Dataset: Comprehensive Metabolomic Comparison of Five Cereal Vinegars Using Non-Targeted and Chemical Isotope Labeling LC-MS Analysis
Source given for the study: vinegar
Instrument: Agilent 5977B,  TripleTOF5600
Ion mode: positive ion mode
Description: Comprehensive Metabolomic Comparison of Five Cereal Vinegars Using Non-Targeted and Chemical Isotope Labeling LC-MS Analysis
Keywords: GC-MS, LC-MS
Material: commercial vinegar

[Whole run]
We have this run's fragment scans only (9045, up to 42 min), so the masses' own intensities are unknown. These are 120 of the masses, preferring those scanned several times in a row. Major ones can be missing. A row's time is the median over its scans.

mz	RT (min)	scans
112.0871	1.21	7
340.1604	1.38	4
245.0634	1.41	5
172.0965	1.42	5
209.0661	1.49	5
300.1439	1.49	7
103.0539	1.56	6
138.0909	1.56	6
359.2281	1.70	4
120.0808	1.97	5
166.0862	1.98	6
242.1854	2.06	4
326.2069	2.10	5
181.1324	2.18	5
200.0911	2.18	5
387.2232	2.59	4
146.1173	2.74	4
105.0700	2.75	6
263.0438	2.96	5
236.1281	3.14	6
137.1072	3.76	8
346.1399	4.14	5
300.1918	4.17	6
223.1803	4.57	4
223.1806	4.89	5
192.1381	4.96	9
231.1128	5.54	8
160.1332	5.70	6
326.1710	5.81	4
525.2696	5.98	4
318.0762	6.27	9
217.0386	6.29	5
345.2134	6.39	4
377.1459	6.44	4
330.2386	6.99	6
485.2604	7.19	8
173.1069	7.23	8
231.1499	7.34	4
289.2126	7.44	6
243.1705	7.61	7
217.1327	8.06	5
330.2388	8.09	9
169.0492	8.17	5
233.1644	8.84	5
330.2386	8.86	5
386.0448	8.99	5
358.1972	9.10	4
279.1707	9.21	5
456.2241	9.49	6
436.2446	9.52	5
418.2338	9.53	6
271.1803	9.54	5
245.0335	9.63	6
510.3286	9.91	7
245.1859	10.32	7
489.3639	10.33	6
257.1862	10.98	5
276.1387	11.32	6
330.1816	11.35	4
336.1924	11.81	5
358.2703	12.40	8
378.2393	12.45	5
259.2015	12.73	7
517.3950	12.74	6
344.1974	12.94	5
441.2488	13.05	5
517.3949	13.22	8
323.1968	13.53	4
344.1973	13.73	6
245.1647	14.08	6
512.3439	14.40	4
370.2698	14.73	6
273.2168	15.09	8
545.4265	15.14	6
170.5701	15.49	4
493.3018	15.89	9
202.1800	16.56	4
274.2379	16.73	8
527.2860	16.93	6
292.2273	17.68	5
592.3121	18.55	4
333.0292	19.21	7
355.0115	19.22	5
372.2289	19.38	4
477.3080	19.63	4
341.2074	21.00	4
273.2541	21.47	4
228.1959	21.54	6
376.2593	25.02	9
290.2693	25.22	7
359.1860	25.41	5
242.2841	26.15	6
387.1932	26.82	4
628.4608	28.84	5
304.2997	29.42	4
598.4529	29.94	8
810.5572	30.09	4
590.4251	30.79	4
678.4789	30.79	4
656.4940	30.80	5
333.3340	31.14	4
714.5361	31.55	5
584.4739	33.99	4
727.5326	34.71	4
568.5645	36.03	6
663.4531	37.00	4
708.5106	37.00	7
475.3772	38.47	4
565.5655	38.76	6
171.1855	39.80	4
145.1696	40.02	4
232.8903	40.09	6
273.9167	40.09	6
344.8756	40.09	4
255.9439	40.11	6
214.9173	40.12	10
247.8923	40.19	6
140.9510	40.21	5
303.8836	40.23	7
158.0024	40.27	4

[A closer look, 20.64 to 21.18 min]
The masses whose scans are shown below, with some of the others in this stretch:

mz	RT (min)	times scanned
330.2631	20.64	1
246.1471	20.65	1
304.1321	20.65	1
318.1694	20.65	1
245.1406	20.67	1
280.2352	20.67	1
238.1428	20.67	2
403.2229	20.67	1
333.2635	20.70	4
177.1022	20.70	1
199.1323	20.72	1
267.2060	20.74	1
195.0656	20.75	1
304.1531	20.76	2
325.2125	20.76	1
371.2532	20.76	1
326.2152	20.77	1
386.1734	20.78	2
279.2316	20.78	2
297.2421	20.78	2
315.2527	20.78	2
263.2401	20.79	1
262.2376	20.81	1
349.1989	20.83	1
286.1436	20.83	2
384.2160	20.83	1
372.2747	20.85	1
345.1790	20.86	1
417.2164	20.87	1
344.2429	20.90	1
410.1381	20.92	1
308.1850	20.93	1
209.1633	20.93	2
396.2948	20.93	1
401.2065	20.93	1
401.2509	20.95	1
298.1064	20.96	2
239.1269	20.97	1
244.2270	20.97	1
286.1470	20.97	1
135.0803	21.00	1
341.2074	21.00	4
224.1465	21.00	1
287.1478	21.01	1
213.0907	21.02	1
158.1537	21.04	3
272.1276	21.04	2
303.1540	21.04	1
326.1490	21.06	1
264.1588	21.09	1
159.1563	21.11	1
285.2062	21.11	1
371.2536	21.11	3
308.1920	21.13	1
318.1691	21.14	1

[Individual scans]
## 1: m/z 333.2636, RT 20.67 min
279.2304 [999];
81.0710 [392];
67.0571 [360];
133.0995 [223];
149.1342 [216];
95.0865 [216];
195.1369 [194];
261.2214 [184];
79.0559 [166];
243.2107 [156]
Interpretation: Ion C18H37O5+, likely [M+H]+ of C18H36O5; structure open. Estimated probability 0.97. Class: Fatty Acyls.
Fragment ions:
81.0710 = C6H9+
95.0865 = C7H11+
243.2107 = C18H27+
261.2214 = C18H29O+
279.2304 = C18H31O2+ loss of 3 H2O
Possible structures for C18H36O5 [M+H]+ (probability):
CCCCCC(O)C(O)CC(O)CCCCCCCCC(=O)O (in silico) 0.05
9,10,13-trihydroxystearic acid, CCCCCC(O)CCC(O)C(O)CCCCCCCC(=O)O 0.04
9,12,13-trihydroxyoctadecanoic acid, CCCCCC(O)C(O)CCC(O)CCCCCCCC(=O)O (in silico) 0.03
something else 0.88

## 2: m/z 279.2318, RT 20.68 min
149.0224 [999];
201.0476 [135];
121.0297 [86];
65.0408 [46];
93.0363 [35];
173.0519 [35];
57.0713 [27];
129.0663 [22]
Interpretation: Best ion formula, uncertain: C18H31O2+. This spectrum alone may not be enough to confirm it. Some main peaks are unassigned, so the spectrum may be mixed.

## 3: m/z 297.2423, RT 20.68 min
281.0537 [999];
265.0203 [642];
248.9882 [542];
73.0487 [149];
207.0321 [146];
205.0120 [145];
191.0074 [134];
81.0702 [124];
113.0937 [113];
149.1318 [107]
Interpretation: Small ions: 81.0702 C6H9+.

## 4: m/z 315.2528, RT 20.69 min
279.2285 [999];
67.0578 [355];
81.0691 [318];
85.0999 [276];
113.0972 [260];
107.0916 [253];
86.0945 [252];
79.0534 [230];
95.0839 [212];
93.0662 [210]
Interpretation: Small ions: 113.0972 C7H13O+.

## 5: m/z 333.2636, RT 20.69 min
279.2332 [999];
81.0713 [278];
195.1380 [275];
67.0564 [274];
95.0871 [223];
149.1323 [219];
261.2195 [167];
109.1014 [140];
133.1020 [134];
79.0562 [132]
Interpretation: Ion formula C18H37O5+; adduct and structure open. A better scan would help confirm this.

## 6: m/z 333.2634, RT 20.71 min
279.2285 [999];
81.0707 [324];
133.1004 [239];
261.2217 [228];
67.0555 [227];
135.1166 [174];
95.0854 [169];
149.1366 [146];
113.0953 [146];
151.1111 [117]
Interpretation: Ion C18H37O5+, likely [M+H]+ of C18H36O5; structure open. Estimated probability 0.82. Class: Fatty Acyls.
Fragment ions:
67.0555 = C5H7+
81.0707 = C6H9+
95.0854 = C7H11+
113.0953 = C7H13O+
133.1004 = C10H13+
135.1166 = C10H15+
151.1111 = C10H15O+
261.2217 = C18H29O+

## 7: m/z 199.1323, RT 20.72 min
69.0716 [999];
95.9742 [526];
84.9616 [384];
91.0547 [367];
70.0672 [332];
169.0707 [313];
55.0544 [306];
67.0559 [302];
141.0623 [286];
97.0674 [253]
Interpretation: Best ion formula, uncertain: C11H19O3+. Some main peaks are unassigned, so the spectrum may be mixed.

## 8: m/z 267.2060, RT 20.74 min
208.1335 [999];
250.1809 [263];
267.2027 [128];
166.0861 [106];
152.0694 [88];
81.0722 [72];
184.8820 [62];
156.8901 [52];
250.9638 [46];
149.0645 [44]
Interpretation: Ion C15H27N2O2+, likely [M+H]+ of C15H26N2O2; structure open. Estimated probability 0.92.
Fragment ions:
166.0861 = C9H12NO2+ loss of C6H15N
208.1335 = C12H18NO2+ loss of C3H9N
250.1809 = C15H24NO2+ loss of NH3

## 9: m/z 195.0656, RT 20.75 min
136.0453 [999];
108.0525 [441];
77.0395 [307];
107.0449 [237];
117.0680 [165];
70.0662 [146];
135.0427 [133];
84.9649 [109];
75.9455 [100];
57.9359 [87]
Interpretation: Small ions: 77.0395 C6H5+.

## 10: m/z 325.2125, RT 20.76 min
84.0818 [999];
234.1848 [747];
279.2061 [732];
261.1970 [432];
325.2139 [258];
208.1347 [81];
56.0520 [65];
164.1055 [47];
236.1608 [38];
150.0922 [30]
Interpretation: Best ion formula, uncertain: C17H29N2O4+. Estimated probability 0.64.
Fragment ions:
84.0818 = C5H10N+
208.1347 = C12H18NO2+ loss of C5H11NO2
234.1848 = C15H24NO+ loss of C2H5NO3
261.1970 = C16H25N2O+ loss of CH2O2 + H2O
279.2061 = C16H27N2O2+ loss of CH2O2
325.2139 = C17H29N2O4+ precursor

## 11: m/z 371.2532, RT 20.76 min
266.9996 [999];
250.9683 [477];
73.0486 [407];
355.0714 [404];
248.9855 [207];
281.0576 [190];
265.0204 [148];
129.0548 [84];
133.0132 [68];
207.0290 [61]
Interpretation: Likely siloxane background ion. Estimated probability 0.95.

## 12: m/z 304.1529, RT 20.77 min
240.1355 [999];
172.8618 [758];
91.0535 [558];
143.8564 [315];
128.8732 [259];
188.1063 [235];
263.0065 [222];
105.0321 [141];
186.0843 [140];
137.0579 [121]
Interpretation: Best ion formula, uncertain: C17H22NO4+. Another ion of the same compound would help confirm this.

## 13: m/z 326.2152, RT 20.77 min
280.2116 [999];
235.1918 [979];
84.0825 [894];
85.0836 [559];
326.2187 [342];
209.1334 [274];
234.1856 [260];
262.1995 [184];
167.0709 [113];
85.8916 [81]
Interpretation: Neutral losses: CH2O2 to 280.2116, CH2O2 + H2O to 262.1995.

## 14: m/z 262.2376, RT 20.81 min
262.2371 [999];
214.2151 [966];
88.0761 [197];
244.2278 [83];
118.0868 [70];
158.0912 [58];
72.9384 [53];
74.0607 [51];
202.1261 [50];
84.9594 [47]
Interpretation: Small ions: 118.0868 C5H12NO2+, 88.0761 C4H10NO+, 74.0607 C3H8NO+.

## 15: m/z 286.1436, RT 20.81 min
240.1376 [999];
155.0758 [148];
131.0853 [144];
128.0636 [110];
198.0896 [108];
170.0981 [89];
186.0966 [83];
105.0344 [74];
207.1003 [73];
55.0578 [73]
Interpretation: Ion C17H20NO3+, likely [M+H]+ of C17H19NO3; structure open. A better scan would help confirm this. Estimated probability 0.80.
Fragment ions:
105.0344 = C7H5O+ loss of C10H15NO2
131.0853 = C10H11+ loss of C7H9NO3
240.1376 = C16H18NO+ loss of CH2O2

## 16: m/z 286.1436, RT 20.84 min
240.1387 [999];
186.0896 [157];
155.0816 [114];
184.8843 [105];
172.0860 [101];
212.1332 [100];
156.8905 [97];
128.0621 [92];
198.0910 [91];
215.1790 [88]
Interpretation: Ion C17H20NO3+, likely [M+H]+ of C17H19NO3; structure open. Estimated probability 0.86.
Fragment ions:
198.0910 = C13H12NO+ loss of C4H8O2
240.1387 = C16H18NO+ loss of CH2O2

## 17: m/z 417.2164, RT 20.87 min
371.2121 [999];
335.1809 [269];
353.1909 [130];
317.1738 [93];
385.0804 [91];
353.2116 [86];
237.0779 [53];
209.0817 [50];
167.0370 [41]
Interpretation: Neutral losses: CH2O2 to 371.2121. Tentative formulas, best first: C18H33N4O5S+ 0.14.

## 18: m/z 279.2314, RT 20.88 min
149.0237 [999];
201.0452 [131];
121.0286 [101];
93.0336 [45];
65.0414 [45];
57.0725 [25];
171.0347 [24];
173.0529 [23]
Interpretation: Best ion formula, uncertain: C18H31O2+. This spectrum alone may not be enough to confirm it. Some main peaks are unassigned, so the spectrum may be mixed.

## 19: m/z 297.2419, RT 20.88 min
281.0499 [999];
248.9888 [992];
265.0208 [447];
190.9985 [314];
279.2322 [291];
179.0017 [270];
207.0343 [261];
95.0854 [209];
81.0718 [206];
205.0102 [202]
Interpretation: Best ion formula, uncertain: C18H33O3+. Some main peaks are unassigned, so the spectrum may be mixed.

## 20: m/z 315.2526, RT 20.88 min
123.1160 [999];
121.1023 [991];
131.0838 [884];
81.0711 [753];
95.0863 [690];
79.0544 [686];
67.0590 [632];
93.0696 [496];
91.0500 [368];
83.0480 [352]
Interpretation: Ion formula C18H35O4+; adduct and structure open. Estimated probability 1.00. Class: Fatty Acyls.
Fragment ions:
79.0544 = C6H7+
81.0711 = C6H9+
93.0696 = C7H9+
95.0863 = C7H11+
121.1023 = C9H13+
123.1160 = C9H15+ loss of C9H20O4

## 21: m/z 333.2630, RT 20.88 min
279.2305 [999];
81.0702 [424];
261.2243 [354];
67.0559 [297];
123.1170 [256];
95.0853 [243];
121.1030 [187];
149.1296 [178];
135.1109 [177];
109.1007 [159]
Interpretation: Ion formula C18H37O5+; adduct and structure open. Another ion of the same compound would help confirm this. Estimated probability 0.92.
Fragment ions:
81.0702 = C6H9+
95.0853 = C7H11+
109.1007 = C8H13+
123.1170 = C9H15+
279.2305 = C18H31O2+ loss of 3 H2O

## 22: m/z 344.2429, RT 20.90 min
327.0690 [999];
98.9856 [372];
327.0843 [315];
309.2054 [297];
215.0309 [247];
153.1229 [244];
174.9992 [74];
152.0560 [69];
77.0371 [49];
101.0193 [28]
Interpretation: Best ion formula, uncertain: C18H34NO5+. Some main peaks are unassigned, so the spectrum may be mixed.

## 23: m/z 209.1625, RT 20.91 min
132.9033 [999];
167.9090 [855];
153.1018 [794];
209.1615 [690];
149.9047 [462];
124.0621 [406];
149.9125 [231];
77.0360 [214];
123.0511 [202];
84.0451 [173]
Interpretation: No annotation.

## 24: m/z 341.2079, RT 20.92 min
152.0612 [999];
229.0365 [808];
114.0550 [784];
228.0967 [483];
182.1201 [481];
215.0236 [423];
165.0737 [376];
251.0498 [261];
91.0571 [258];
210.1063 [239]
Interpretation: Small ions: 114.0550 C5H8NO2+.

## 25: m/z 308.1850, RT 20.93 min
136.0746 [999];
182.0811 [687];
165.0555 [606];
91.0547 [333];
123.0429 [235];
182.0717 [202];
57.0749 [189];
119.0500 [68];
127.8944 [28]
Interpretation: C17H25NO4, seen as [M+H]+. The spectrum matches Tyr-C8:0, CCCCCCCC(=O)NC(Cc1ccc(O)cc1)C(=O)O (MSI level 2). Class: Carboxylic acids and derivatives.
Fragment ions:
91.0547 = C7H7+ benzyl/tropylium
119.0500 = C8H7O+ loss of C9H19NO3
165.0555 = C9H9O3+ loss of C8H17NO
182.0811 = C9H12NO3+ loss of C8H14O

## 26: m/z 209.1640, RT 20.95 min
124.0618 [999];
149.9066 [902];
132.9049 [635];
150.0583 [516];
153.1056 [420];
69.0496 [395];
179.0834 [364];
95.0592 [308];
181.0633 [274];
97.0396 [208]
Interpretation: Small ions: 97.0396 C4H5N2O+.

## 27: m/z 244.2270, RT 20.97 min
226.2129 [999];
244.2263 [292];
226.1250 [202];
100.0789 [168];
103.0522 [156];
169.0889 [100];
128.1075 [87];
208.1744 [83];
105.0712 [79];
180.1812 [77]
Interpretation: Ion formula C14H30NO2+; adduct and structure open.

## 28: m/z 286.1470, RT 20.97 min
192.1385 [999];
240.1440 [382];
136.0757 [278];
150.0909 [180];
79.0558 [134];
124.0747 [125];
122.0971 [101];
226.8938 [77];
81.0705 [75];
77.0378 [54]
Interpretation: Ion C14H24NO3S+, likely [M+H]+ of C14H23NO3S; structure open. Estimated probability 0.92. Class: Carboxylic acids and derivatives.
Fragment ions:
77.0378 = C6H5+
81.0705 = C6H9+
122.0971 = C8H12N+ loss of C6H12O3S
136.0757 = C8H10NO+ loss of C6H14O2S
150.0909 = C9H12NO+ loss of C5H12O2S
192.1385 = C12H18NO+ loss of C2H6O2S

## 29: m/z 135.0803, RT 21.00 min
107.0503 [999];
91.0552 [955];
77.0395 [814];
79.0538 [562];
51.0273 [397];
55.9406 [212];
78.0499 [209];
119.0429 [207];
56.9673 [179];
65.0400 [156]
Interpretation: Best ion formula, uncertain: C9H11O+. This spectrum alone may not be enough to confirm it. Estimated probability 0.75.
Fragment ions:
77.0395 = C6H5+ loss of C3H6O
79.0538 = C6H7+ loss of C3H4O
91.0552 = C7H7+ loss of C2H4O
107.0503 = C7H7O+ loss of C2H4
Possible structures for C9H10O [M+H]+ (probability):
anol, CC=Cc1ccc(O)cc1 0.21
something else 0.79

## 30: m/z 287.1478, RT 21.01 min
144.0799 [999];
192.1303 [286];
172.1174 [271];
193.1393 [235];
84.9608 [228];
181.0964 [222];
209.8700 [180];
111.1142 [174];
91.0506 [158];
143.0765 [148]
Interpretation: Possibly a dimer of the ion at 144.0799.

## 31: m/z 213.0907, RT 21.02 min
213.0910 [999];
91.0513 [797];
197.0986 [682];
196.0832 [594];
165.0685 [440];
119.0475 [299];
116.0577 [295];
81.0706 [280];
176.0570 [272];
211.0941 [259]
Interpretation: Ion C14H13O2+, likely [M+H]+ of C14H12O2; structure open. Some main peaks are unassigned, so the spectrum may be mixed.

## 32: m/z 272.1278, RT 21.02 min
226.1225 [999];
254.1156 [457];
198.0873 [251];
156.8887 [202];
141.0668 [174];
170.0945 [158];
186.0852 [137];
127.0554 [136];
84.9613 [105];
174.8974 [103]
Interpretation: Ion C16H18NO3+, likely [M+H]+ of C16H17NO3; structure open.

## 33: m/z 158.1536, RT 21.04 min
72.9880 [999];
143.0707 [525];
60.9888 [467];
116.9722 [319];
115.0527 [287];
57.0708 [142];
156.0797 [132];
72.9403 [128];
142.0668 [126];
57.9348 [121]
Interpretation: Best ion formula, uncertain: C9H20NO+. This spectrum alone may not be enough to confirm it. Some main peaks are unassigned, so the spectrum may be mixed.

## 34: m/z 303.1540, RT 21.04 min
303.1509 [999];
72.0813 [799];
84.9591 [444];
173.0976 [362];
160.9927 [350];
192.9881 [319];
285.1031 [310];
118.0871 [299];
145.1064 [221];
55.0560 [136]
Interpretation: Small ions: 118.0871 C5H12NO2+, 72.0813 C4H10N+.

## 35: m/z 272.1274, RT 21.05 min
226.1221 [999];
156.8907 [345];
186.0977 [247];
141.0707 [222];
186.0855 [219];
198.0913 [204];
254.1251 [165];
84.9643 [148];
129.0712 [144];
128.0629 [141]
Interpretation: Ion C16H18NO3+, likely [M+H]+ of C16H17NO3; structure open. Estimated probability 0.86.
Fragment ions:
128.0629 = C10H8+•
129.0712 = C10H9+ loss of C6H9NO3
141.0707 = C11H9+ loss of C5H9NO3
198.0913 = C13H12NO+ loss of C3H6O2
226.1221 = C15H16NO+ loss of CH2O2

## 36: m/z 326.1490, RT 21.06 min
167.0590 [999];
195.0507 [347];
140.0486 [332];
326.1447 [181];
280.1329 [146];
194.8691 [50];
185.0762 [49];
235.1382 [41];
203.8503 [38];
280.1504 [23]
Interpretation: Ion C18H20N3O3+, likely [M+H]+ of C18H19N3O3; structure open. Estimated probability 0.97.
Fragment ions:
140.0486 = C10H6N+ loss of C8H14N2O3
167.0590 = C8H9NO3+•

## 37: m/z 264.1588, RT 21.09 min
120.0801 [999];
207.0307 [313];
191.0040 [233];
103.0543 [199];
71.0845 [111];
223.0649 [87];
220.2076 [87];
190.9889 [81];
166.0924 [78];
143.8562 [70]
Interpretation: [M+H]+ of C15H21NO3; a weak lead is Phe-C6:0, CCCCCC(=O)NC(Cc1ccccc1)C(=O)O or something close to it. Estimated probability 0.58. Class: Carboxylic acids and derivatives.
Fragment ions:
71.0845 = C5H11+ loss of C10H11NO3
103.0543 = C8H7+ loss of C7H15NO3
120.0801 = C8H10N+ loss of C7H12O3
Possible structures for C15H21NO3 [M+H]+ (probability):
Phe-C6:0, CCCCCC(=O)NC(Cc1ccccc1)C(=O)O 0.21
2-(4-methylpentanoylamino)-3-phenylpropanoic acid, CC(C)CCC(=O)NC(Cc1ccccc1)C(=O)O 0.13
something else 0.66

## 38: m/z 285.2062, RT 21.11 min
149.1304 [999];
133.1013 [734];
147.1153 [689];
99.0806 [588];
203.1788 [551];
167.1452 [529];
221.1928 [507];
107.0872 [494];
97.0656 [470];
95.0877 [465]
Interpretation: Best ion formula, uncertain: C16H29O4+. Some main peaks are unassigned, so the spectrum may be mixed.

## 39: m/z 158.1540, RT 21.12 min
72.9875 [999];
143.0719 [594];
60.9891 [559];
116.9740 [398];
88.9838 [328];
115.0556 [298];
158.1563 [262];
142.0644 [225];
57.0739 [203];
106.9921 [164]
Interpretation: Best ion formula, uncertain: C9H20NO+. This spectrum alone may not be enough to confirm it. Some main peaks are unassigned, so the spectrum may be mixed.

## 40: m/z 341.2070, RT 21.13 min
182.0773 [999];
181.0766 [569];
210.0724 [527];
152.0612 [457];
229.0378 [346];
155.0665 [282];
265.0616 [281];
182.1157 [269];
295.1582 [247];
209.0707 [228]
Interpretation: No confident match or formula.

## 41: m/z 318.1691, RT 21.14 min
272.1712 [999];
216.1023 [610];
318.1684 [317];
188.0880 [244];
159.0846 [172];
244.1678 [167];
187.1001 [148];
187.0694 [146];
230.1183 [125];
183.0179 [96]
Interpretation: Best ion formula, uncertain: C18H24NO4+.

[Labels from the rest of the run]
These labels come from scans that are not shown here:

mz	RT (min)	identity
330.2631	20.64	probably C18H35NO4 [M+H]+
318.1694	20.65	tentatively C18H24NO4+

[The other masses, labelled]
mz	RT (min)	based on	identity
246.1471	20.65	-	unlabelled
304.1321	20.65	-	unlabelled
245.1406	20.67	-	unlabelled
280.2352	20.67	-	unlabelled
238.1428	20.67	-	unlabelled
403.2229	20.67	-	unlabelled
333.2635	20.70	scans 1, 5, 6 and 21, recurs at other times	probably C18H36O5 [M+H]+ (perhaps background, or a peak's tail)
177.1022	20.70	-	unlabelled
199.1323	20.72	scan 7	tentatively C11H19O3+ (the spectrum may be mixed)
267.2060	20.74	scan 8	probably C15H26N2O2 [M+H]+
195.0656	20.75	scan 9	unlabelled
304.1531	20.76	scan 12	tentatively C17H22NO4+
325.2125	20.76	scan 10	tentatively C17H29N2O4+
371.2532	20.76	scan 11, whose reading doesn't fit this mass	unlabelled
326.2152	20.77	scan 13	unlabelled
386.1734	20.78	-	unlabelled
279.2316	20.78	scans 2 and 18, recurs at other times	tentatively C18H31O2+ (the spectrum may be mixed) (perhaps background, or a peak's tail)
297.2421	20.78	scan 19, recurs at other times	tentatively C18H33O3+ (the spectrum may be mixed) (perhaps background, or a peak's tail)
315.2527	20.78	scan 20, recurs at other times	C18H35O4+ (perhaps background, or a peak's tail)
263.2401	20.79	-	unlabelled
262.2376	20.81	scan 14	unlabelled
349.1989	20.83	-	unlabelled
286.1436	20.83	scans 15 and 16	probably C17H19NO3 [M+H]+
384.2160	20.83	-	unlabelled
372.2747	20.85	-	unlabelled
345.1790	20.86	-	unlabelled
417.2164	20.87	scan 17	unlabelled
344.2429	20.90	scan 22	tentatively C18H34NO5+ (the spectrum may be mixed)
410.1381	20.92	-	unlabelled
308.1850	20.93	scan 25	putatively Tyr-C8:0, C17H25NO4 [M+H]+
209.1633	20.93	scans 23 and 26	unlabelled
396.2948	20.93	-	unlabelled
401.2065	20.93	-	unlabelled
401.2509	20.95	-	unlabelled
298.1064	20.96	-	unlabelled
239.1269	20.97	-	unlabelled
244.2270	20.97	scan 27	probably C14H30NO2+
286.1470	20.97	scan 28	probably C14H23NO3S [M+H]+
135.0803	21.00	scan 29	tentatively C9H11O+
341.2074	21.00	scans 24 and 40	unlabelled
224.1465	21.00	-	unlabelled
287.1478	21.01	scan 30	unlabelled
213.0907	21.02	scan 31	probably C14H12O2 [M+H]+ (the spectrum may be mixed)
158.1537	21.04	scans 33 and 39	tentatively C9H20NO+ (the spectrum may be mixed)
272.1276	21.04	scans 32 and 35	probably C16H17NO3 [M+H]+
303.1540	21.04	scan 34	unlabelled
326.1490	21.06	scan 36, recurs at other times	probably C18H19N3O3 [M+H]+ (perhaps background, or a peak's tail)
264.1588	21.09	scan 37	tentatively Phe-C6:0 or an isomer, C15H21NO3 [M+H]+
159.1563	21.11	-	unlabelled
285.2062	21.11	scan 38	tentatively C16H29O4+ (the spectrum may be mixed)
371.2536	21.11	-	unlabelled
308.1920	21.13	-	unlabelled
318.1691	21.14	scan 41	tentatively C18H24NO4+